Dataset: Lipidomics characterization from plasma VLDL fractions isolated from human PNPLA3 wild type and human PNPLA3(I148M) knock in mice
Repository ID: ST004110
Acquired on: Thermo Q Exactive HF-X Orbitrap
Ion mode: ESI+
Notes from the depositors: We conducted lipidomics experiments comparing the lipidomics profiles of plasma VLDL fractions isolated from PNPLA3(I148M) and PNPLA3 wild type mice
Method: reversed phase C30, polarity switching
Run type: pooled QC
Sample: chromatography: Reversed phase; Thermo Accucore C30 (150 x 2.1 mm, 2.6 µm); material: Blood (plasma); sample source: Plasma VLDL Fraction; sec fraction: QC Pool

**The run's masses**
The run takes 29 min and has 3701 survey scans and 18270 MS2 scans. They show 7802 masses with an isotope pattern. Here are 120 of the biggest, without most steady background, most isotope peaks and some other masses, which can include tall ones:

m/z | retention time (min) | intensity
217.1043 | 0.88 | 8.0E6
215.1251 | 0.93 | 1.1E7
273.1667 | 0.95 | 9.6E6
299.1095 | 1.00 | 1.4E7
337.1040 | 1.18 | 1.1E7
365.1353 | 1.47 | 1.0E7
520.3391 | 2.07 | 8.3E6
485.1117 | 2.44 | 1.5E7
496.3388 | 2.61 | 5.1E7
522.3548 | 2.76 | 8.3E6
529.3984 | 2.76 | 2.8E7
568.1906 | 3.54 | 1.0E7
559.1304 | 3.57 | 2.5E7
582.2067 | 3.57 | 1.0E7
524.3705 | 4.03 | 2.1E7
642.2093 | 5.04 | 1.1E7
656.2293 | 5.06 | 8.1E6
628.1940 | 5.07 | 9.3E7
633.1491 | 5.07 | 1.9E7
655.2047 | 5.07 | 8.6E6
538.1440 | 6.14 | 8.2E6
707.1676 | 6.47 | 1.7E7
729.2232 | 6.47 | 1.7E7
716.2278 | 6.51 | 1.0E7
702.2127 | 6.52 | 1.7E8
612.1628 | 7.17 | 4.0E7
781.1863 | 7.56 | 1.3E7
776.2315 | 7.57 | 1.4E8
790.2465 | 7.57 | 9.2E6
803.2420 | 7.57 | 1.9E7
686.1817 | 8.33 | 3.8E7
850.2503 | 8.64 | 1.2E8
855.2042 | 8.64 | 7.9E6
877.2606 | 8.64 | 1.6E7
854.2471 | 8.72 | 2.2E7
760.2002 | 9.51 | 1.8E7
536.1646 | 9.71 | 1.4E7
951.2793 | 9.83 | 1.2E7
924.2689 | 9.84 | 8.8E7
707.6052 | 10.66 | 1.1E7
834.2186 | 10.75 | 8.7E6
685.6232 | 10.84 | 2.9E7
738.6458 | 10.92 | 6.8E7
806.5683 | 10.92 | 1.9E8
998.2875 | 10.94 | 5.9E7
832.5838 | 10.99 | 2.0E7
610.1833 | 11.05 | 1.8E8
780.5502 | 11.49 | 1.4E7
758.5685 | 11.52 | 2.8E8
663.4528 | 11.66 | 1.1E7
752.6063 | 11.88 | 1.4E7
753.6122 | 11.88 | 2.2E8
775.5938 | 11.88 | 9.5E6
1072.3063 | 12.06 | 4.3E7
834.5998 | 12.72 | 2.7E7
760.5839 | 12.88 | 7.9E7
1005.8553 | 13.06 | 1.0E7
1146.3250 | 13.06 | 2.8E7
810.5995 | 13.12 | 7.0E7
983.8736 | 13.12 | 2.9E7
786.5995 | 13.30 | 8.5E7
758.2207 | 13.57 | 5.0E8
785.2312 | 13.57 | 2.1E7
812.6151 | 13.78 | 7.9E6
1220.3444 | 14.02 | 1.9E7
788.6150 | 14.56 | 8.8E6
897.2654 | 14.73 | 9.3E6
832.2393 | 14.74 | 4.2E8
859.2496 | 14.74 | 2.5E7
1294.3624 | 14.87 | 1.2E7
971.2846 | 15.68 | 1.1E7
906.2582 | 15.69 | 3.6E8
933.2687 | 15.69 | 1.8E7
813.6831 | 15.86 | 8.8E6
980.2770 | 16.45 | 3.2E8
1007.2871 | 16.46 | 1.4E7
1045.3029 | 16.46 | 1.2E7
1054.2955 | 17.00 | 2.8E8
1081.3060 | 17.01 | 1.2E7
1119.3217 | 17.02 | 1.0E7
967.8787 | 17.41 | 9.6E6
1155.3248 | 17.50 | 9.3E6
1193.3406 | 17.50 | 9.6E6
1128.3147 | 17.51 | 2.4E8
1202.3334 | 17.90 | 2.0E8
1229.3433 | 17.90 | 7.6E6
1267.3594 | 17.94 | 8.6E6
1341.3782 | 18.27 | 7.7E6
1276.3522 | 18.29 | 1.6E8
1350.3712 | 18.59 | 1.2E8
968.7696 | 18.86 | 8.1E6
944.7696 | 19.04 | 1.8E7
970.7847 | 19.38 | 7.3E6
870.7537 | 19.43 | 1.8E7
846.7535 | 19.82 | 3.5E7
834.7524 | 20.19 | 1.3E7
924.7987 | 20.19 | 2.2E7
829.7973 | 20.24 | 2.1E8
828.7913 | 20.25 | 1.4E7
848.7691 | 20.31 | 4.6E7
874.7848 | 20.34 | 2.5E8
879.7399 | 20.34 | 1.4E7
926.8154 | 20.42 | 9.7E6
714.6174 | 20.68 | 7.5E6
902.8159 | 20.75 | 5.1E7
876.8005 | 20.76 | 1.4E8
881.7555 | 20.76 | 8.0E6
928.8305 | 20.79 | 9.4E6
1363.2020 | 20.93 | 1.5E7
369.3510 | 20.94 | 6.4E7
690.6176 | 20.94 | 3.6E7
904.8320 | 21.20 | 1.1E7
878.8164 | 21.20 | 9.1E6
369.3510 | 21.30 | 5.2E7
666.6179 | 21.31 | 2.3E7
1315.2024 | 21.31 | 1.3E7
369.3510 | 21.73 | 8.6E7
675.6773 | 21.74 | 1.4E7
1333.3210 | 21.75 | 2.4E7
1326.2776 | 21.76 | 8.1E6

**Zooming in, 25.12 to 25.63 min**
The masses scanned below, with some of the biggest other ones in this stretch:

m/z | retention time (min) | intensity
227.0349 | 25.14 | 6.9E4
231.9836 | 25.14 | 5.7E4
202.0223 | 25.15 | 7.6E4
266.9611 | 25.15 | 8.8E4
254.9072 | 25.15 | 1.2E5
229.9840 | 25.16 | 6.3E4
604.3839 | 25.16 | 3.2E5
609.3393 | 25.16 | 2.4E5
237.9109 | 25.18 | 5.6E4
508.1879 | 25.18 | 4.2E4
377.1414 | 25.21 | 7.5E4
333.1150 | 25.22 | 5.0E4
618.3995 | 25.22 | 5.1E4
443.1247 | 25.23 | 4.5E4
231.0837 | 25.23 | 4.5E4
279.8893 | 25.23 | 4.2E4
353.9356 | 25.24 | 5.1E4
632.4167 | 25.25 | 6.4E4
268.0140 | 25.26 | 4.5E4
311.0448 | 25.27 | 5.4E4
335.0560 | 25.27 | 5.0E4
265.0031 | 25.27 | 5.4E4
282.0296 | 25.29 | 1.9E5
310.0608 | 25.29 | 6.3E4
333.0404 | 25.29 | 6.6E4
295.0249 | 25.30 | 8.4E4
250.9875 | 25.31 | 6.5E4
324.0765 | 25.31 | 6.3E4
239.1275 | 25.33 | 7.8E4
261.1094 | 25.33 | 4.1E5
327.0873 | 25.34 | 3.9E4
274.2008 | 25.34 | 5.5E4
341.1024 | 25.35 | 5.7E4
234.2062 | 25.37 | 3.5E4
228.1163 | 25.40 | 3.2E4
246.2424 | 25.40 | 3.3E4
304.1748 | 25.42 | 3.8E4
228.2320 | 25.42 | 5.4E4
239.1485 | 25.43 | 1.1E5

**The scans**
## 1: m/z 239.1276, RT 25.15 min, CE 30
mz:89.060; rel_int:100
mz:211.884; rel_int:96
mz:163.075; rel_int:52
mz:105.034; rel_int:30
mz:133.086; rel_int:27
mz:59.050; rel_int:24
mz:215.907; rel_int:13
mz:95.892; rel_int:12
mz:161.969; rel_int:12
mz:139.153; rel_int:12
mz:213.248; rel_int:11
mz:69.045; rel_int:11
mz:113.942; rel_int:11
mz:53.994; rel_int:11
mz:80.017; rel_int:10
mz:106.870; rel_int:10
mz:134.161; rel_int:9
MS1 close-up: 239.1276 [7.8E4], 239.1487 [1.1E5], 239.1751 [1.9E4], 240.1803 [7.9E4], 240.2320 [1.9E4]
C13H19O4+; most likely C13H18O4 as [M+H]+. No structure assigned. A better scan would help confirm this. Estimated probability 0.92. The spectrum may be mixed.
Annotated peaks: m/z 163.075 C10H11O2+ | m/z 133.086 C6H13O3+ | m/z 105.034 C7H5O+ | m/z 89.060 C4H9O2+ | m/z 59.050 C3H7O+
Structure candidates for C13H18O4 [M+H]+, most likely first: 2-[2-(2-methoxyethoxy)ethoxy]-1-phenylethanone, COCCOCCOCC(=O)c1ccccc1 (0.12) | 1-(2-hydroxypropoxy)propan-2-yl benzoate, CC(O)COCC(C)OC(=O)c1ccccc1 (0.08) | none of these (0.80)

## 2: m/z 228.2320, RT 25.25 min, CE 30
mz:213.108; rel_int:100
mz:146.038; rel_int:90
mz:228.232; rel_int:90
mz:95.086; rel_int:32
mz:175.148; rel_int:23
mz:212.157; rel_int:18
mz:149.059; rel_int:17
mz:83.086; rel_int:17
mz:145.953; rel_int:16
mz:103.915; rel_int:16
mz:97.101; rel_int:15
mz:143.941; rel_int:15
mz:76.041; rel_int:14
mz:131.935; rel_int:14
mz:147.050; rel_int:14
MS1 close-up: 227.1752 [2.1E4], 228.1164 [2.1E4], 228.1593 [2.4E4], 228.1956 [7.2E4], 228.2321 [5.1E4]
Ion formula probably C14H30NO+. The call may need more than this one scan. Much of the strong signal is not assigned to this ion. The spectrum may be mixed.

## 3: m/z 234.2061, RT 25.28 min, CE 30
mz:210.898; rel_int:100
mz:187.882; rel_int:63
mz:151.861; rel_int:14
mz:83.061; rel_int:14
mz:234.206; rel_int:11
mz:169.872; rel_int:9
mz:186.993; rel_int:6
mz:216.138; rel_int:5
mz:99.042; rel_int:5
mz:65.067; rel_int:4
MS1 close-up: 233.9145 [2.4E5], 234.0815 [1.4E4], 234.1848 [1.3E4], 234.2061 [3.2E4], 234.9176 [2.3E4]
Reads as inorganic or metal-containing ion. Estimated probability 0.80. The spectrum may be mixed.

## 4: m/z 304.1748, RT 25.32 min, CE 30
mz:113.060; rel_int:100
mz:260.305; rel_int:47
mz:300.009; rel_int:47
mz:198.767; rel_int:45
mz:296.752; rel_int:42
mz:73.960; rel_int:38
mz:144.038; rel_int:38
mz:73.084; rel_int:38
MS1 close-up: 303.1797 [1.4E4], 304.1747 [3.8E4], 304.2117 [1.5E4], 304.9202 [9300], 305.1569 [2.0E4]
[M+NH4]+ of C14H22O6; best candidate, uncertain: C=C(C)C(=O)OCCOCCOCCOC(=O)C(=C)C. Much of the strong signal is not assigned to this ion. The spectrum may be mixed.

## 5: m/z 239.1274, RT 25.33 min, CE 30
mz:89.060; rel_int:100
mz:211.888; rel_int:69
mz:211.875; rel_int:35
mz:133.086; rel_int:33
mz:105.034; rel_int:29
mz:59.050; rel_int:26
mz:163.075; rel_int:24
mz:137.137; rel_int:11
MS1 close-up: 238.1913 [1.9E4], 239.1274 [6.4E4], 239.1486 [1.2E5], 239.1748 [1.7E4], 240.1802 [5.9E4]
C13H19O4+; most likely C13H18O4 as [M+H]+. No structure assigned. Estimated probability 0.83. The spectrum may be mixed.
Annotated peaks: m/z 163.075 C10H11O2+ | m/z 133.086 C6H13O3+ | m/z 105.034 C7H5O+ | m/z 89.060 C4H9O2+ | m/z 59.050 C3H7O+

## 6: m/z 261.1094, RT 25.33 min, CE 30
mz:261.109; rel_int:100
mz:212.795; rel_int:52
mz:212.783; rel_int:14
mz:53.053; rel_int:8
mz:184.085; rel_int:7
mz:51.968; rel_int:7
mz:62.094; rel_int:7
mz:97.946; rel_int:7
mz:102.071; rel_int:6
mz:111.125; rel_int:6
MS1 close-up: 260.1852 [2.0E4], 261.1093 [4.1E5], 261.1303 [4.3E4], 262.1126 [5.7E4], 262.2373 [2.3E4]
Ion formula probably C13H18NaO4+. Another ion of the same compound would help confirm this.

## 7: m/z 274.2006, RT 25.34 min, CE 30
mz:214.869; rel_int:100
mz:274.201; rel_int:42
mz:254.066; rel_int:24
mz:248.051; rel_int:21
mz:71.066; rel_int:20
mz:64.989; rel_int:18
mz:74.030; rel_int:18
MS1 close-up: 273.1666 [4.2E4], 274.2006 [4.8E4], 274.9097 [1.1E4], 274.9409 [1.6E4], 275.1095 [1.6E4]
Ion formula probably C14H28NO4+. Another ion of the same compound would help confirm this. Much of the strong signal is not assigned to this ion.

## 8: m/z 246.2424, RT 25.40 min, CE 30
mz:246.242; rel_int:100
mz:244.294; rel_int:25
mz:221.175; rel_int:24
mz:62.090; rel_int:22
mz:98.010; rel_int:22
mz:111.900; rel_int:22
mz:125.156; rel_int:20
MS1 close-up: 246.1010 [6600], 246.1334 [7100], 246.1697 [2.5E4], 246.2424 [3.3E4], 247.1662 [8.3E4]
Ion formula probably C14H32NO2+. Much of the strong signal is not assigned to this ion. The spectrum may be mixed.

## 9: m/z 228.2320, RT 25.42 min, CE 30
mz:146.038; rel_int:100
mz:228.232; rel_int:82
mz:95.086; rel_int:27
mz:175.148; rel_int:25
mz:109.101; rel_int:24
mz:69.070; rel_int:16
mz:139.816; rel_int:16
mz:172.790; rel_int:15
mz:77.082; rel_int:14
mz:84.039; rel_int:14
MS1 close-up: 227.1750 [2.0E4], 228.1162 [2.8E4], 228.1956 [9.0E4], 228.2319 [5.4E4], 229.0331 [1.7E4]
Ion formula probably C14H30NO+. Much of the strong signal is not assigned to this ion. The spectrum may be mixed.

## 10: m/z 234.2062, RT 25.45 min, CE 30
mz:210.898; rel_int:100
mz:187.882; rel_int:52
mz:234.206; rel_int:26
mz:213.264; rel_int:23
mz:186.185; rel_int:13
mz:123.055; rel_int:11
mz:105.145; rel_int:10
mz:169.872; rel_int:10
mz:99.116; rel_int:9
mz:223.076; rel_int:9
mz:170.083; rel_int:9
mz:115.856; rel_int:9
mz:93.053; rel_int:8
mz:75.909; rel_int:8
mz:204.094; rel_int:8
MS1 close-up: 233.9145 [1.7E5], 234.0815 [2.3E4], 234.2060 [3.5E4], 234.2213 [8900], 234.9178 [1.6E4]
Reads as inorganic or metal-containing ion. Estimated probability 0.80. The spectrum may be mixed.

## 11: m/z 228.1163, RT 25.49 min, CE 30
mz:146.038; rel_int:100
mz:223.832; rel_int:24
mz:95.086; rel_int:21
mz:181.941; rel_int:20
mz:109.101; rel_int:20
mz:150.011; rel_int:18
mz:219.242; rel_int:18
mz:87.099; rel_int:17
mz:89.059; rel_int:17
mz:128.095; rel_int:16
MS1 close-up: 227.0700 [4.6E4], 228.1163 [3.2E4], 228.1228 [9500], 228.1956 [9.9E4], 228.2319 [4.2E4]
Fragments with one fitting formula: 109.101 C8H13+, 95.086 C7H11+. No confident formula. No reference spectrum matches. The spectrum may be mixed.

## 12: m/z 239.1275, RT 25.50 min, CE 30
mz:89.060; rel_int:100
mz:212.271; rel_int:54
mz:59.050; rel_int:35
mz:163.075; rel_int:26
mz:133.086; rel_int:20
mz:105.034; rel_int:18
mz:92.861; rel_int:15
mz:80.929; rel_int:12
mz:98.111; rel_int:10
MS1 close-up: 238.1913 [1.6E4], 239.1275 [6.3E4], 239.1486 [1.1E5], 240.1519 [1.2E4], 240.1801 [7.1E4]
C13H19O4+; most likely C13H18O4 as [M+H]+. No structure assigned. A better scan would help confirm this. Estimated probability 0.78. The spectrum may be mixed.
Annotated peaks: m/z 163.075 C10H11O2+ | m/z 133.086 C6H13O3+ | m/z 105.034 C7H5O+ | m/z 89.060 C4H9O2+ | m/z 59.050 C3H7O+

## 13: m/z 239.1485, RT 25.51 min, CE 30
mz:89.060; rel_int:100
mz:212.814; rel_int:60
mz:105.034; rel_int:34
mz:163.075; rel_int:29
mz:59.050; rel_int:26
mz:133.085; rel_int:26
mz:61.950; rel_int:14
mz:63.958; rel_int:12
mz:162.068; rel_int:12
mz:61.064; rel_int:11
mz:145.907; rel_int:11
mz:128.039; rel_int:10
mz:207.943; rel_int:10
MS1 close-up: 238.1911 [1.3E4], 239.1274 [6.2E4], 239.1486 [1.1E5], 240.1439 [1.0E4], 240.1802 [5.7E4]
[M+H]+ of C10H22O6; best candidate, uncertain: pentaethylene glycol, OCCOCCOCCOCCOCCO. The call may need more than this one scan. Estimated probability 0.60. The spectrum may be mixed.
Annotated peaks: m/z 133.085 C6H13O3+ | m/z 105.034 C7H5O+ | m/z 89.060 C4H9O2+ | m/z 59.050 C3H7O+
Structure candidates for C10H22O6 [M+H]+, most likely first: pentaethylene glycol, OCCOCCOCCOCCOCCO (0.60) | none of these (0.40)

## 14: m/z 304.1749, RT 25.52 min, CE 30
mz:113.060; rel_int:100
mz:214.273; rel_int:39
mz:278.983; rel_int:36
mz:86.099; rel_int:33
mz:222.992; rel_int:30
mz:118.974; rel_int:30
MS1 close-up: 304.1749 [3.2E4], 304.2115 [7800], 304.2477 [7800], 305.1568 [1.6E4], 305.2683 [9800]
[M+NH4]+ of C14H22O6; best candidate, uncertain: C=C(C)C(=O)OCCOCCOCCOC(=O)C(=C)C. Much of the strong signal is not assigned to this ion.

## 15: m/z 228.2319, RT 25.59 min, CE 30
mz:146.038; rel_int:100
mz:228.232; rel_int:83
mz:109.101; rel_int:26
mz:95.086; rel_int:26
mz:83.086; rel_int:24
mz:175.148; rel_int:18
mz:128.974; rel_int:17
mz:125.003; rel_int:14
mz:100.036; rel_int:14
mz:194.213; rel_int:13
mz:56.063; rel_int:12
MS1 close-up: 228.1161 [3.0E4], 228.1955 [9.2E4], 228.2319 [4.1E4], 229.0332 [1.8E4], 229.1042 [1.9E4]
Ion formula probably C14H30NO+. Much of the strong signal is not assigned to this ion. The spectrum may be mixed.

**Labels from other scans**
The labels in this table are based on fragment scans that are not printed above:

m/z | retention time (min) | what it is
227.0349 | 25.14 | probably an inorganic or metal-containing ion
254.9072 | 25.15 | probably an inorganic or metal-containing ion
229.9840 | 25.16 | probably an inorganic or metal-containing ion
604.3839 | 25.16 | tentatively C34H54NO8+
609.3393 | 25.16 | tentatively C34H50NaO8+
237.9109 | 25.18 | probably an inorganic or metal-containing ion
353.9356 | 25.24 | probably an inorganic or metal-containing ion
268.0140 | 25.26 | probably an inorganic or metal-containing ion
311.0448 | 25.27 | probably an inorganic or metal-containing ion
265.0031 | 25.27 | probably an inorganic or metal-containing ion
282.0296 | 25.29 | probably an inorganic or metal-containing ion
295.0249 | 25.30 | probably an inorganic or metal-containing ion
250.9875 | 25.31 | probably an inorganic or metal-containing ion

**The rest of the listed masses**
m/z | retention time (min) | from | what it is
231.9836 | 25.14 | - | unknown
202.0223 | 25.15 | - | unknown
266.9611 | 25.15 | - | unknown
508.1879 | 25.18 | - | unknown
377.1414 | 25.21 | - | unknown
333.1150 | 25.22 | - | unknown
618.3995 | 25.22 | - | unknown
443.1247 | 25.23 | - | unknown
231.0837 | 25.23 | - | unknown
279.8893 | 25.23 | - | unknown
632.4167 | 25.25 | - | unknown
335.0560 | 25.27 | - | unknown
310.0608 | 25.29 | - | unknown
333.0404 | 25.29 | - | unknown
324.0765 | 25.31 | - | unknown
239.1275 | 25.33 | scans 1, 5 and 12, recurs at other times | probably C13H18O4 [M+H]+ (the spectrum may be mixed) (perhaps background, or a peak's tail)
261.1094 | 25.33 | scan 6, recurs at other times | tentatively C13H18NaO4+ (perhaps background, or a peak's tail)
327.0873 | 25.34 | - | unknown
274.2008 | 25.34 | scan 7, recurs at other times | tentatively C14H28NO4+ (the spectrum may be mixed) (perhaps background, or a peak's tail)
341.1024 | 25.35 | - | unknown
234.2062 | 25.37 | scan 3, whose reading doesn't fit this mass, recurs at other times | unknown (perhaps background, or a peak's tail)
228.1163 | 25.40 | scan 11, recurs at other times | unknown (perhaps background, or a peak's tail)
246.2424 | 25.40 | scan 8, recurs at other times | tentatively C14H32NO2+ (the spectrum may be mixed) (perhaps background, or a peak's tail)
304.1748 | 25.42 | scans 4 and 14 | tentatively C=C(C)C(=O)OCCOCCOCCOC(=O)C(=C)C, C14H22O6 [M+NH4]+ (the spectrum may be mixed), usually a lab contaminant
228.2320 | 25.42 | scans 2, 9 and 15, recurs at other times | tentatively C14H30NO+ (the spectrum may be mixed) (perhaps background, or a peak's tail)
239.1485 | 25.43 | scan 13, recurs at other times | tentatively pentaethylene glycol, C10H22O6 [M+H]+ (the spectrum may be mixed), usually a lab contaminant (perhaps background, or a peak's tail)